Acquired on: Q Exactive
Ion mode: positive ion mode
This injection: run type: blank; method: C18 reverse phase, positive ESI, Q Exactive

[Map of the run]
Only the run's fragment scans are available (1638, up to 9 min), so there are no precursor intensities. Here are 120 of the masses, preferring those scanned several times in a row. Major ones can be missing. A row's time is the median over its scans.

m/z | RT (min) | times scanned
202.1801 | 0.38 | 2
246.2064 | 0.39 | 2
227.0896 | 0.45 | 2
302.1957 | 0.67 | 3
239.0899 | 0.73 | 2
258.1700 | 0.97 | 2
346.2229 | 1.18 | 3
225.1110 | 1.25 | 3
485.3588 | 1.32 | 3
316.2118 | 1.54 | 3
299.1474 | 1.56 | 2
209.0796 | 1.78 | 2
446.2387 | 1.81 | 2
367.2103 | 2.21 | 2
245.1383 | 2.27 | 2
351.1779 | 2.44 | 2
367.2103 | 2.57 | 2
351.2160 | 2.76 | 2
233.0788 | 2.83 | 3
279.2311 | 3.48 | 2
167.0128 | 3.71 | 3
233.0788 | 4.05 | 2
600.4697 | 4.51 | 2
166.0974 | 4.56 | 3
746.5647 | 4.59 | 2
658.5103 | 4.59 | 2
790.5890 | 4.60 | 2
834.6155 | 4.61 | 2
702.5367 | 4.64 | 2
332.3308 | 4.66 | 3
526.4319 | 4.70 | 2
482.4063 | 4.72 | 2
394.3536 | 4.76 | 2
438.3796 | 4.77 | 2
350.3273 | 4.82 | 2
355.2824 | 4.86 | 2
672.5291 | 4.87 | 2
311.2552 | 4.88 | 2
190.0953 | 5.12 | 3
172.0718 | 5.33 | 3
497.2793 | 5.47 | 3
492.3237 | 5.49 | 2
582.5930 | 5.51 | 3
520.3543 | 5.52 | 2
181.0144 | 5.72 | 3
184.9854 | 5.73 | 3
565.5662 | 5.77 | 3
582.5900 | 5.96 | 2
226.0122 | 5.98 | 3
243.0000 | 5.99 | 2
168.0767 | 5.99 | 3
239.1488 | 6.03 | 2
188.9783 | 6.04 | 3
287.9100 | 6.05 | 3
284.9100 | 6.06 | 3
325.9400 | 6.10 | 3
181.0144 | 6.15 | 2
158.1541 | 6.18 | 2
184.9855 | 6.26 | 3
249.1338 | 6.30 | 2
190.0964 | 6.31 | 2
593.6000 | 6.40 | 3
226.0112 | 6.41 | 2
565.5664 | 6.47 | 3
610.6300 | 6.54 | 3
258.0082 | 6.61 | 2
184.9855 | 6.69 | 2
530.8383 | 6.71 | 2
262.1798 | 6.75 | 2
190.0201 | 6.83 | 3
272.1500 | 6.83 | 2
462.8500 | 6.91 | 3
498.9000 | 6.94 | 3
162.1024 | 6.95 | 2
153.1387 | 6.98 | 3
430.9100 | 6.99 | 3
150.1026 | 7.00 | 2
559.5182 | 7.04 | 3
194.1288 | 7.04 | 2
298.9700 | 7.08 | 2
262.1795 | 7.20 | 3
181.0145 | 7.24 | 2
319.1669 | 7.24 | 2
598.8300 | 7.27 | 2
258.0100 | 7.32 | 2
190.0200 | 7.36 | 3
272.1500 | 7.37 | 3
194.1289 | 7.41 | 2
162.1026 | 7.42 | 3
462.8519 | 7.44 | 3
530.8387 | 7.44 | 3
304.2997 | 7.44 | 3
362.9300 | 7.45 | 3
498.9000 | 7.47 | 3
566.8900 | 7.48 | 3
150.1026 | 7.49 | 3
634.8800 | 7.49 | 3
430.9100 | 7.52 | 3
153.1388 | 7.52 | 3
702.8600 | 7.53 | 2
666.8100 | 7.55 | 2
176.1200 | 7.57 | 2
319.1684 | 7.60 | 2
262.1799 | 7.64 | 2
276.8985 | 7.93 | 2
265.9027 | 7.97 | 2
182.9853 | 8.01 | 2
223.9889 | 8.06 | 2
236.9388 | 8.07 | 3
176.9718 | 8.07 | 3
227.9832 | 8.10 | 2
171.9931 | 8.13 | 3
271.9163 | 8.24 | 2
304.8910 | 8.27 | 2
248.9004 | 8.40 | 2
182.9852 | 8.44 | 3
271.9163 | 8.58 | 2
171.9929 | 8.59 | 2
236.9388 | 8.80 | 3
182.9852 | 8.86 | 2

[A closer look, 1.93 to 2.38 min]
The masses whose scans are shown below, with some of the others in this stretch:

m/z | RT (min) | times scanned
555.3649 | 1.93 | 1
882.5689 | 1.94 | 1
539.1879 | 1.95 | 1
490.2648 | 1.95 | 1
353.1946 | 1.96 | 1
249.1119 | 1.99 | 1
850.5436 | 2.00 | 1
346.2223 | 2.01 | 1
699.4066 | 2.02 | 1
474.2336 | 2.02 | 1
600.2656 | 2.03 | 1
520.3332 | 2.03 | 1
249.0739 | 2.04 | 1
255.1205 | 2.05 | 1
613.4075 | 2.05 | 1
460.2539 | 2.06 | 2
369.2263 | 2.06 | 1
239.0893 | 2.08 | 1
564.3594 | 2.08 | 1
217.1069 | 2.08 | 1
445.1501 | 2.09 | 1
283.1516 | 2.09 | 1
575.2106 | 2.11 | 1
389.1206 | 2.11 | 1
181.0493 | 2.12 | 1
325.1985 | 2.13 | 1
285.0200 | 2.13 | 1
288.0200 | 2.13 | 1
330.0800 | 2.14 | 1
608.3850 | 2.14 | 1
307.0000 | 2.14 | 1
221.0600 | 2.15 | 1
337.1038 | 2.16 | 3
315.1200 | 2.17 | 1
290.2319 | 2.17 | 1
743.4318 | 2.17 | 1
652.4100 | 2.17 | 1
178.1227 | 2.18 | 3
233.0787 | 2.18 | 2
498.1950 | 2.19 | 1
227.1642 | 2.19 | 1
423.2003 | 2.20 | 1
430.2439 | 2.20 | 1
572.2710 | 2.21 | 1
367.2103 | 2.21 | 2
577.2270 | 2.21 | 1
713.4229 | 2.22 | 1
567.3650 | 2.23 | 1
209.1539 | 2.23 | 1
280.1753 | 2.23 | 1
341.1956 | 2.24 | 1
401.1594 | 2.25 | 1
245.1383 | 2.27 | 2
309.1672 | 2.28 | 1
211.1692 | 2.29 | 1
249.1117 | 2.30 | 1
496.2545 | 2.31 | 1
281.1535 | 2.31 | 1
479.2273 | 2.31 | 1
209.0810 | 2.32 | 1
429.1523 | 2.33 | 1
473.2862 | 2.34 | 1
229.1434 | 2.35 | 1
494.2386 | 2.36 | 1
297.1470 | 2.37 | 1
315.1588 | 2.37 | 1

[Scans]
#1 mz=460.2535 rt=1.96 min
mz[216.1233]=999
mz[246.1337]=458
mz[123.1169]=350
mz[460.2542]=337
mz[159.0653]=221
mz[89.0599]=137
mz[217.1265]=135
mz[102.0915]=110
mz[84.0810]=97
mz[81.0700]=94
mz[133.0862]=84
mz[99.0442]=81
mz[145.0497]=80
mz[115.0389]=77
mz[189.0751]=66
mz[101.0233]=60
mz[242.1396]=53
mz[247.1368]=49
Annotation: Ion formula probably C22H38NO9+.
Peak formulas, by exact mass:
- 81.0700 = C6H9+
- 84.0810 = C5H10N+
- 89.0599 = C4H9O2+
- 99.0442 = C5H7O2+
- 101.0233 = C4H5O3+
- 102.0915 = C5H12NO+
- 115.0389 = C5H7O3+
- 123.1169 = C9H15+
- 133.0862 = C6H13O3+
- 145.0497 = C6H9O4+
- 159.0653 = C7H11O4+
- 189.0751 = C8H13O5+
- 216.1233 = C10H18NO4+
- 242.1396 = C12H20NO4+
- 246.1337 = C11H20NO5+
- 460.2542 = C22H38NO9+ (precursor)

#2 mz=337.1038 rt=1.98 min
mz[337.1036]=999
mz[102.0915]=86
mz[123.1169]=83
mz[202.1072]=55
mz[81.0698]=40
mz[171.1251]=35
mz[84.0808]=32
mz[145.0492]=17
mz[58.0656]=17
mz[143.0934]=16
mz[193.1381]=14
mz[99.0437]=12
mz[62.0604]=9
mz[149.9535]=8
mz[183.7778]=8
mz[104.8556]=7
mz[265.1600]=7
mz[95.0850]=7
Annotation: Low-mass fragments fit 123.1169 C9H15+, 95.0850 C7H11+, 84.0808 C5H10N+, 81.0698 C6H9+, 62.0604 C2H8NO+, 58.0656 C3H8N+. Often a marker: 84.0808 (lysine or pipecolate immonium); isomers are possible. Candidate ion formulas, none certain: C15H17N2O7+ 0.34. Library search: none.

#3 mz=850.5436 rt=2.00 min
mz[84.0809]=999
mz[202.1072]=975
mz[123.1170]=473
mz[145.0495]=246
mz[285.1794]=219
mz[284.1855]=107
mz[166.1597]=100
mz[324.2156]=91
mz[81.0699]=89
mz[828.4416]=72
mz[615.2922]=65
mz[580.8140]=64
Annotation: Low-mass fragments fit 166.1597 C11H20N+, 123.1170 C9H15+, 84.0809 C5H10N+, 81.0699 C6H9+. Often a marker: 84.0809 (lysine or pipecolate immonium); isomers are possible. No confident formula. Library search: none.

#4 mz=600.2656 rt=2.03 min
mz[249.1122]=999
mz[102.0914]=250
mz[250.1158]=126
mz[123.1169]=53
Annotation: The ion is C28H42NO13+. Class: Lignan glycosides.
Peak formulas, by exact mass:
- 123.1169 = C9H15+
- 249.1122 = C14H17O4+

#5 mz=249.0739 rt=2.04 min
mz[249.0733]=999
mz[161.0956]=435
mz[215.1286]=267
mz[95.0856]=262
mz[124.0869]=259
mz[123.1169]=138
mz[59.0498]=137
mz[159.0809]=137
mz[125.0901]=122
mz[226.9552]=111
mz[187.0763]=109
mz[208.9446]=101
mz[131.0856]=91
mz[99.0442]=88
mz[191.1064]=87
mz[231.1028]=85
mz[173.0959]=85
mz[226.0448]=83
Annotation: Ion formula probably C11H14NaO5+. This scan alone may not settle the call.

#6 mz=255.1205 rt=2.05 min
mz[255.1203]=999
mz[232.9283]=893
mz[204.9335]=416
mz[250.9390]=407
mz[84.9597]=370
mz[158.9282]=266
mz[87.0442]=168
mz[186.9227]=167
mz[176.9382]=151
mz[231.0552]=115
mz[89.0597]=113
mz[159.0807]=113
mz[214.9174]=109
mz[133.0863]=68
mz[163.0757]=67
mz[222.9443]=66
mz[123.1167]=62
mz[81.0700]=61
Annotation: Reads as inorganic or metal-containing ion.

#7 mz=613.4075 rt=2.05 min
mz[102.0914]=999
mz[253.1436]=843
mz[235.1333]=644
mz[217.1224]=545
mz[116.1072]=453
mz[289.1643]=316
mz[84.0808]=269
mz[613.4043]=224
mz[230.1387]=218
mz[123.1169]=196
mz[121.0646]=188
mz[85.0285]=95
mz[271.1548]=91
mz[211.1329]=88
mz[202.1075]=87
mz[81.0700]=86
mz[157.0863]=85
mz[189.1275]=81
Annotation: Ion formula probably C32H57N2O9+. This scan alone may not settle the call.
Peak formulas, by exact mass:
- 81.0700 = C6H9+
- 84.0808 = C5H10N+
- 85.0285 = C4H5O2+
- 102.0914 = C5H12NO+
- 116.1072 = C6H14NO+
- 121.0646 = C8H9O+
- 123.1169 = C9H15+
- 157.0863 = C8H13O3+
- 189.1275 = C13H17O+
- 202.1075 = C9H16NO4+
- 211.1329 = C12H19O3+
- 217.1224 = C14H17O2+
- 230.1387 = C11H20NO4+
- 235.1333 = C14H19O3+
- 253.1436 = C14H21O4+
- 271.1548 = C14H23O5+
- 289.1643 = C14H25O6+
- 613.4043 = C32H57N2O9+ (precursor)

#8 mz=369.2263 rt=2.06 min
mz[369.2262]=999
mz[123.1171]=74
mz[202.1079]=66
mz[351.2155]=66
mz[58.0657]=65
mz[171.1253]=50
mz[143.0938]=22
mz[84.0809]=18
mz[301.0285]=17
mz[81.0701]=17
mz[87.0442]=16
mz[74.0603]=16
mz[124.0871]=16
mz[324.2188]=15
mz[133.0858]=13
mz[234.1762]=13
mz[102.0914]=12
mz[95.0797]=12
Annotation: Losses from the precursor: H2O to 351.2155. Low-mass fragments fit 123.1171 C9H15+, 87.0442 C4H7O2+, 84.0809 C5H10N+, 81.0701 C6H9+, 74.0603 C3H8NO+, 58.0657 C3H8N+. Often a marker: 84.0809 (lysine or pipecolate immonium); isomers are possible. No confident formula. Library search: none.

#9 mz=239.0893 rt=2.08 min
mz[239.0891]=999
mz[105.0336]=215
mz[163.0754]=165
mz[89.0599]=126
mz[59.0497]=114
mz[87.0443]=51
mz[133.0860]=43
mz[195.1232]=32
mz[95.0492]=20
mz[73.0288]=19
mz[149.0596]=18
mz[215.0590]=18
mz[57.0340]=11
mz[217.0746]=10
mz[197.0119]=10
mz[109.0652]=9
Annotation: [M+Na]+ of C10H16O5; best candidate, uncertain: Lactone G (AA-DEG), O=C1CCCCC(=O)OCCOCCO1. Another ion of the same compound would help confirm this.
Peak formulas, by exact mass:
- 57.0340 = C3H5O+
- 59.0497 = C3H7O+
- 73.0288 = C3H5O2+
- 87.0443 = C4H7O2+
- 89.0599 = C4H9O2+
- 95.0492 = C6H7O+
- 105.0336 = C7H5O+
- 109.0652 = C7H9O+
- 133.0860 = C6H13O3+
- 149.0596 = C9H9O2+
- 163.0754 = C10H11O2+
- 239.0891 = C10H16NaO5+ (precursor)

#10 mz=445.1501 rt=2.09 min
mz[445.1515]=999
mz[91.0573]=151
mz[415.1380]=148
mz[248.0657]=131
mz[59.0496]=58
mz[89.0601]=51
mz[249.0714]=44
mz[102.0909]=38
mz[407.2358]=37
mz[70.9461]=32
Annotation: Losses from the precursor: CH2O to 415.1380. Low-mass fragments fit 89.0601 C4H9O2+, 59.0496 C3H7O+. Often a marker: 89.0601 (polyethylene glycol unit); isomers are possible. No confident formula. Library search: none.

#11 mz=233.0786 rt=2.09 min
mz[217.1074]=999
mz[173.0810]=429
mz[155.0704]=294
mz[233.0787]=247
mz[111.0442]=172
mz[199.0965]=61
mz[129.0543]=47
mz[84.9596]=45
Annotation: The ion is C11H14NaO4+. Another ion of the same compound would help confirm this.

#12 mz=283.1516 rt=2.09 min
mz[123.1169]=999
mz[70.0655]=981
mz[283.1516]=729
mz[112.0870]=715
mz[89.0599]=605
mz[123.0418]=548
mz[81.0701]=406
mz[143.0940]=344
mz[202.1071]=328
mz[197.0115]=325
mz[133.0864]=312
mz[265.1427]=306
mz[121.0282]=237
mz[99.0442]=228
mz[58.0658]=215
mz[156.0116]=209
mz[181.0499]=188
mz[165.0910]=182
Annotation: Low-mass fragments fit 133.0864 C6H13O3+, 123.1169 C9H15+, 89.0599 C4H9O2+, 81.0701 C6H9+, 70.0655 C4H8N+, 58.0658 C3H8N+. Often a marker: 133.0864 (polyethylene glycol unit), 89.0599 (polyethylene glycol unit), 70.0655 (proline immonium); isomers are possible. No confident formula. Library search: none.

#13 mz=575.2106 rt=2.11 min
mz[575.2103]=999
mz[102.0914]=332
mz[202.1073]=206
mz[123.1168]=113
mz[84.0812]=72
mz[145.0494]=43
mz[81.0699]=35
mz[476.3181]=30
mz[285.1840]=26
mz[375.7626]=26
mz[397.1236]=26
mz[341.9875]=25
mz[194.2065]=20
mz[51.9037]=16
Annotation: Low-mass fragments fit 123.1168 C9H15+, 84.0812 C5H10N+, 81.0699 C6H9+. Often a marker: 84.0812 (lysine or pipecolate immonium); isomers are possible. No confident formula. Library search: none.

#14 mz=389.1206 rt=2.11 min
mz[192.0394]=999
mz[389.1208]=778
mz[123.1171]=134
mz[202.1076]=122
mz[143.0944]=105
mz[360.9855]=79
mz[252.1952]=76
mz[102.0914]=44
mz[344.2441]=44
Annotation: Ion formula probably C18H22NaO8+.
Peak formulas, by exact mass:
- 123.1171 = C9H15+
- 192.0394 = C8H9NaO4+•
- 389.1208 = C18H22NaO8+ (precursor)

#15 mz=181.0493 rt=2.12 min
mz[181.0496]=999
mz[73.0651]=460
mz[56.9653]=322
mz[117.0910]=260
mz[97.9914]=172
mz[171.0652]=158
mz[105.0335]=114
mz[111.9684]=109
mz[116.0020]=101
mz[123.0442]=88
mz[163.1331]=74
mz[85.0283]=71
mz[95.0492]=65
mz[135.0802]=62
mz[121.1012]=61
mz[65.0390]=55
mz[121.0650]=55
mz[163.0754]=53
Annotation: The ion is C9H9O4+. May be an in-source fragment.

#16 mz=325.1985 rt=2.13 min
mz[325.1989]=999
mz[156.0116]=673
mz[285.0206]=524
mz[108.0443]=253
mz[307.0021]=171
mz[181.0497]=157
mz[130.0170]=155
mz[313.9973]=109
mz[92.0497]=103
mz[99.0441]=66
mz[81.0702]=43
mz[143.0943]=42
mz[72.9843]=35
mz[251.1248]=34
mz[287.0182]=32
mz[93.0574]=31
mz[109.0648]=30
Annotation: Low-mass fragments fit 92.0497 C6H6N+, 81.0702 C6H9+. No confident formula. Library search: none.

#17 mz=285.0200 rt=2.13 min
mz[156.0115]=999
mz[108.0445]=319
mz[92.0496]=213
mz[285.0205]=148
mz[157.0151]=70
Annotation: [M+H]+, C10H9ClN4O2S, Nc1ccc(S(=O)(=O)Nc2ccc(Cl)nn2)cc1, Sulfachloropyridazine [level 2] The spectrum does not separate it from Sulfaclozine (Nc1ccc(S(=O)(=O)Nc2cncc(Cl)n2)cc1). Compound class: Benzenoids > Benzene and substituted derivatives.
Peak formulas, by exact mass:
- 92.0496 = C6H6N+
- 108.0445 = C6H6NO+
- 156.0115 = C6H6NO2S+
- 285.0205 = C10H10ClN4O2S+ (precursor)

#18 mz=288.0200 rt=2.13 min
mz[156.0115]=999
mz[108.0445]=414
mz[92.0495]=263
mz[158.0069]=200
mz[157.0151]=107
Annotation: [M+H]+ of C10H10ClN3O3S; best candidate, uncertain: Cc1onc(NS(=O)(=O)c2ccc(N)cc2)c1Cl.
Possible structures for C10H10ClN3O3S [M+H]+ (probability):
- Cc1onc(NS(=O)(=O)c2ccc(N)cc2)c1Cl: 0.67
- none of these: 0.33
Peak formulas, by exact mass:
- 92.0495 = C6H6N+
- 108.0445 = C6H6NO+
- 156.0115 = C6H6NO2S+

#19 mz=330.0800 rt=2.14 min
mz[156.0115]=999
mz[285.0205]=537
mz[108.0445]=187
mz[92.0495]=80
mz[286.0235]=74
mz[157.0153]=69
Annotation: Candidate ion formulas, none certain: C17H16NO4S+ 0.63. If right, neutral C17H15NO4S, [M+H]+. Under C17H16NO4S+: peaks explained: 285.0205 C15H9O4S+, 156.0115 C6H6NO2S+, 108.0445 C6H6NO+, 92.0495 C6H6N+. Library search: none.

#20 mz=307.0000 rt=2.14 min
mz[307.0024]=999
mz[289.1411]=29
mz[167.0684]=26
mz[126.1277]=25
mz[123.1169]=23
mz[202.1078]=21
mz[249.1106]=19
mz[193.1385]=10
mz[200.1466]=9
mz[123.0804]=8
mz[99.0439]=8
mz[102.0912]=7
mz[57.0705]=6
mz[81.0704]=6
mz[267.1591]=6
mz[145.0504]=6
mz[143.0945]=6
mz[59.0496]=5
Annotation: Comes out with scan 17, and the two masses fit one molecule, C10H9ClN4O2S, as [M+H]+ there and [M+Na]+ here. From this scan alone: Low-mass fragments fit 81.0704 C6H9+, 59.0496 C3H7O+, 57.0705 C4H9+. No confident formula. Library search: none.

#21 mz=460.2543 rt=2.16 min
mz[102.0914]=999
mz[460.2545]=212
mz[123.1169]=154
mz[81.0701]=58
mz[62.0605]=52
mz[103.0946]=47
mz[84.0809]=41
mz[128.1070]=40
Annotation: Ion formula probably C22H38NO9+. This scan alone may not settle the call.
Peak formulas, by exact mass:
- 62.0605 = C2H8NO+
- 81.0701 = C6H9+
- 84.0809 = C5H10N+
- 102.0914 = C5H12NO+
- 123.1169 = C9H15+
- 128.1070 = C7H14NO+
- 460.2545 = C22H38NO9+ (precursor)

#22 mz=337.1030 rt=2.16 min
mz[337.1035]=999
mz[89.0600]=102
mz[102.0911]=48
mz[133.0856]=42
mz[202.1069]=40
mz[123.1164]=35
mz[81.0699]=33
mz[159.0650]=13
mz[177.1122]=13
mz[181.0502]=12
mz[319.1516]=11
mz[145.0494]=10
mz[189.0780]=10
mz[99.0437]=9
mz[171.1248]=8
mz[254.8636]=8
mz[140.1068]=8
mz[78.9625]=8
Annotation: Candidate ion formulas, none certain: C15H17N2O7+ 0.64. If right, neutral C15H16N2O7, [M+H]+. Under C15H17N2O7+: fragments: 181.0502 C9H9O4+, 159.0650 C7H11O4+, 145.0494 C6H9O4+, 102.0911 C5H12NO+, 99.0437 C5H7O2+, 89.0600 C4H9O2+, 81.0699 C6H9+. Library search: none.

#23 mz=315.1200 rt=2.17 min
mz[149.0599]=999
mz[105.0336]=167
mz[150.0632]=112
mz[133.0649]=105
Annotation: Candidate ion formulas, none certain: C13H19N2O7+ 0.14. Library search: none.

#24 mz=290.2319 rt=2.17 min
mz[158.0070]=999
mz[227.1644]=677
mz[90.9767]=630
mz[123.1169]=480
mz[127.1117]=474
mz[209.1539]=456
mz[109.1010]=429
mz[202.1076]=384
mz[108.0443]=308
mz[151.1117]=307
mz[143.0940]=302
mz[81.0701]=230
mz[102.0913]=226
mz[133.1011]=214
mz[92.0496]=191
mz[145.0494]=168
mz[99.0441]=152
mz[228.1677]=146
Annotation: The ion is C15H32NO4+. This scan alone may not settle the call.
Peak formulas, by exact mass:
- 81.0701 = C6H9+
- 99.0441 = C5H7O2+
- 109.1010 = C8H13+
- 123.1169 = C9H15+
- 127.1117 = C8H15O+
- 133.1011 = C10H13+
- 145.0494 = C6H9O4+
- 151.1117 = C10H15O+
- 209.1539 = C13H21O2+
- 227.1644 = C13H23O3+

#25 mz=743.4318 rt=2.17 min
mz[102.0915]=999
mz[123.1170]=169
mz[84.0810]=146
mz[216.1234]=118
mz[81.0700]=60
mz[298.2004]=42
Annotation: Low-mass fragments fit 123.1170 C9H15+, 84.0810 C5H10N+, 81.0700 C6H9+. No confident formula. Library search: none.

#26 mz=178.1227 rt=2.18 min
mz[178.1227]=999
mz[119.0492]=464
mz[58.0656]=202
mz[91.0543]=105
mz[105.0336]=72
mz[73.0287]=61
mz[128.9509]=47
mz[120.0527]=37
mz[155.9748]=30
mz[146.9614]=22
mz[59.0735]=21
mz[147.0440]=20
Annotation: Likely formula C11H16NO ([M]+, ion C11H16NO+).
Possible structures for C11H16NO [M]+ (probability):
- trimethyl(phenacyl)azanium, C[N+](C)(C)CC(=O)c1ccccc1: 0.52
- none of these: 0.48
Peak formulas, by exact mass:
- 58.0656 = C3H8N+
- 91.0543 = C7H7+ (C4H9NO lost)
- 105.0336 = C7H5O+ (C4H11N lost)
- 119.0492 = C8H7O+ (C3H9N lost)
- 178.1227 = C11H16NO+ (precursor)

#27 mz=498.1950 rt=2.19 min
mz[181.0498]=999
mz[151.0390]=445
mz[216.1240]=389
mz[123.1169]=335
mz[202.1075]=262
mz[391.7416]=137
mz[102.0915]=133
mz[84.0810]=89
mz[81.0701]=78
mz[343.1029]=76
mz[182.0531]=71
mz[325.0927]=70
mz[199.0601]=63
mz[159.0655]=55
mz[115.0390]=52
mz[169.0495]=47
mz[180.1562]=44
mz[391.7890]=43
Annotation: Ion formula probably C23H32NO11+. Class: Tannins. This scan alone may not settle the call.
Peak formulas, by exact mass:
- 81.0701 = C6H9+
- 115.0390 = C5H7O3+
- 123.1169 = C9H15+
- 151.0390 = C8H7O3+
- 159.0655 = C7H11O4+
- 169.0495 = C8H9O4+
- 181.0498 = C9H9O4+
- 199.0601 = C9H11O5+
- 202.1075 = C9H16NO4+
- 216.1240 = C10H18NO4+
- 325.0927 = C15H17O8+
- 343.1029 = C15H19O9+

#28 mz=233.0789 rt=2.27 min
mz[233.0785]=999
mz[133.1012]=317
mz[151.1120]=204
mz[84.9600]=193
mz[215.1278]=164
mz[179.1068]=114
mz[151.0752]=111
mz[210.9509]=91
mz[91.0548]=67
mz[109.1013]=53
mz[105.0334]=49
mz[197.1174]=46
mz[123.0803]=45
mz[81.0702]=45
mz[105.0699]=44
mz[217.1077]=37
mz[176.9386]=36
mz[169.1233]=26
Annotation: The ion is C11H14NaO4+. Another ion of the same compound would help confirm this.

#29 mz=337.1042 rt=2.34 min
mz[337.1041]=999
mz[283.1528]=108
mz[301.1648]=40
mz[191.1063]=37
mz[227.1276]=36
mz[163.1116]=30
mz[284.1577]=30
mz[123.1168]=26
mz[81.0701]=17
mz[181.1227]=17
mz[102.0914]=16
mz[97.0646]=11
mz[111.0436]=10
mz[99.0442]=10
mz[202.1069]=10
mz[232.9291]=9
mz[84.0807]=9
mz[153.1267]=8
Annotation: The ion is C18H18NaO5+. Another ion of the same compound would help confirm this.

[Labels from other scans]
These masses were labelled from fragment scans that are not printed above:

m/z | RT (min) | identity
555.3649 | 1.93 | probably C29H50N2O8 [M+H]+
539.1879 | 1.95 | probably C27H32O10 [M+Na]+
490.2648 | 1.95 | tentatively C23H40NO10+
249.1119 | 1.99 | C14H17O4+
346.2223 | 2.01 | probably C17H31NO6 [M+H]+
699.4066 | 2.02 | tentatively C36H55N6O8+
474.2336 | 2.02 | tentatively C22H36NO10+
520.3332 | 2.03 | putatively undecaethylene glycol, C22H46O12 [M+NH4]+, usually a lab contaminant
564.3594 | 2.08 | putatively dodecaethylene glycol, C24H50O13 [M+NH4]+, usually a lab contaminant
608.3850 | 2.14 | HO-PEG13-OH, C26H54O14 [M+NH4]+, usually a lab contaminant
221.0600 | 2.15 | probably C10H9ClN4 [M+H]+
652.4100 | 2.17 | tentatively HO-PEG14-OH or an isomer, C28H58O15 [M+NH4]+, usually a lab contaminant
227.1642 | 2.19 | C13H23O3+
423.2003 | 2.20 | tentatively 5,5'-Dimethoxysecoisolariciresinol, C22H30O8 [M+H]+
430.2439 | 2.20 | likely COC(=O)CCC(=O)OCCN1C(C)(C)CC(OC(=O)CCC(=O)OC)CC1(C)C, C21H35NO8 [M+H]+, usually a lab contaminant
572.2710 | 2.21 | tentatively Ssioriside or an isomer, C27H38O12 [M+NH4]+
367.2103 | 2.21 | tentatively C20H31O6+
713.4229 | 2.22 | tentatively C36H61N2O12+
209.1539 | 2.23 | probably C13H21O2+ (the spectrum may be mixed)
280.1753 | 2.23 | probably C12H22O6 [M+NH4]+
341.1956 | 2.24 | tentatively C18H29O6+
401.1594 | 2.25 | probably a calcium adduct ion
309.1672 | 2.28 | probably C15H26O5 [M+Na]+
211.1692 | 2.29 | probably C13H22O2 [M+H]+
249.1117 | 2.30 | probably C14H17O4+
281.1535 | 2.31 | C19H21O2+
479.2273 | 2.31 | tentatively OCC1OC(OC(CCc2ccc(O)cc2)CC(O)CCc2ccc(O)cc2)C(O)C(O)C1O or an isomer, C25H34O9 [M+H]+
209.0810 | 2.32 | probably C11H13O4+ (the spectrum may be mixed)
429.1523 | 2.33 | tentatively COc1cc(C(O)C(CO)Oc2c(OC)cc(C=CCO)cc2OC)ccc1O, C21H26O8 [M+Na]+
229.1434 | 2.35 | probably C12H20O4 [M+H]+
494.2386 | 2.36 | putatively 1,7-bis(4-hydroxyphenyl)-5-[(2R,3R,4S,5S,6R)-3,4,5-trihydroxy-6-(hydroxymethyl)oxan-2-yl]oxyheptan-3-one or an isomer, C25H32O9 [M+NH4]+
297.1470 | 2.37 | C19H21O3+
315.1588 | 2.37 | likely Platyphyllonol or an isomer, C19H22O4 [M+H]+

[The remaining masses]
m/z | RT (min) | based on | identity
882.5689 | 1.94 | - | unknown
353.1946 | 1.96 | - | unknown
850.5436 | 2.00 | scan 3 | unknown
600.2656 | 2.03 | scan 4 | C28H42NO13+
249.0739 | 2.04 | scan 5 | tentatively C11H14NaO5+
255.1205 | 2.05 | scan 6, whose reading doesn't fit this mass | unknown
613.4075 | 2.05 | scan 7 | tentatively C32H57N2O9+
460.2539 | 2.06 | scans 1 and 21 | tentatively C22H38NO9+
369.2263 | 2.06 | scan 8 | unknown
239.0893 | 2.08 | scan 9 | tentatively Lactone G (AA-DEG), C10H16O5 [M+Na]+, usually a lab contaminant
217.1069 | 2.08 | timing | probably [M+H]+ of the molecule that gives 239.0893 (tentatively Lactone G (AA-DEG)), usually a lab contaminant
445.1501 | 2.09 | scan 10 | unknown
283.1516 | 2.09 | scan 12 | unknown
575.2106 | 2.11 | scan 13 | unknown
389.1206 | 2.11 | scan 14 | tentatively C18H22NaO8+
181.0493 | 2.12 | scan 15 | probably C9H9O4+
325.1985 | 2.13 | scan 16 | unknown
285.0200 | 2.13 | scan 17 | putatively Sulfachloropyridazine or an isomer, C10H9ClN4O2S [M+H]+, often an added standard
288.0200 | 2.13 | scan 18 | tentatively Cc1onc(NS(=O)(=O)c2ccc(N)cc2)c1Cl, C10H10ClN3O3S [M+H]+, often an added standard
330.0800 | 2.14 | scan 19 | unknown
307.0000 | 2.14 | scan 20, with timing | probably [M+Na]+ of the molecule that gives 285.0200 (putatively Sulfachloropyridazine or an isomer), often an added standard
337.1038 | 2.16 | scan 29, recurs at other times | probably C18H18NaO5+ (perhaps background, or a peak's tail)
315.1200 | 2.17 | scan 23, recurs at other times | unknown (perhaps background, or a peak's tail)
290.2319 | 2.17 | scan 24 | probably C15H32NO4+
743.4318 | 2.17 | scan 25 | unknown
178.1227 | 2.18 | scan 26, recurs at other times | probably C11H16NO [M]+ (perhaps background, or a peak's tail)
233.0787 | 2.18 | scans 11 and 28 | probably C11H14NaO4+
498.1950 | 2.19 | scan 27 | tentatively C23H32NO11+
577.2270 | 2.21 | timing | probably [M+Na]+ of the molecule that gives 572.2710 (tentatively Ssioriside or an isomer)
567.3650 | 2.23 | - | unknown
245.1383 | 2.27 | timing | probably [M+H-H2O]+ of the molecule that gives 280.1753 (C12H22O6)
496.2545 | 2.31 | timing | probably [M+NH4]+ of the molecule that gives 479.2273 (C25H34O9)
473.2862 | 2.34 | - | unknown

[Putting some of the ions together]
- At 2.08 min, 2 masses probably come from one molecule, tentatively Lactone G (AA-DEG) (C10H16O5), usually a lab contaminant: 239.0893 [M+Na]+ and 217.1069 [M+H]+.
- At 2.13 min, 2 masses probably come from one molecule, putatively Sulfachloropyridazine or an isomer (C10H9ClN4O2S), often an added standard: 285.0200 [M+H]+ and 307.0000 [M+Na]+.
- At 2.21 min, 2 masses probably come from one molecule, tentatively Ssioriside or an isomer (C27H38O12): 572.2710 [M+NH4]+ and 577.2270 [M+Na]+.
- At 2.23 min, 2 masses probably come from one molecule, C12H22O6: 280.1753 [M+NH4]+ and 245.1383 [M+H-H2O]+.
- At 2.31 min, 2 masses probably come from one molecule, tentatively OCC1OC(OC(CCc2ccc(O)cc2)CC(O)CCc2ccc(O)cc2)C(O)C(O)C1O or an isomer (C25H34O9): 479.2273 [M+H]+ and 496.2545 [M+NH4]+.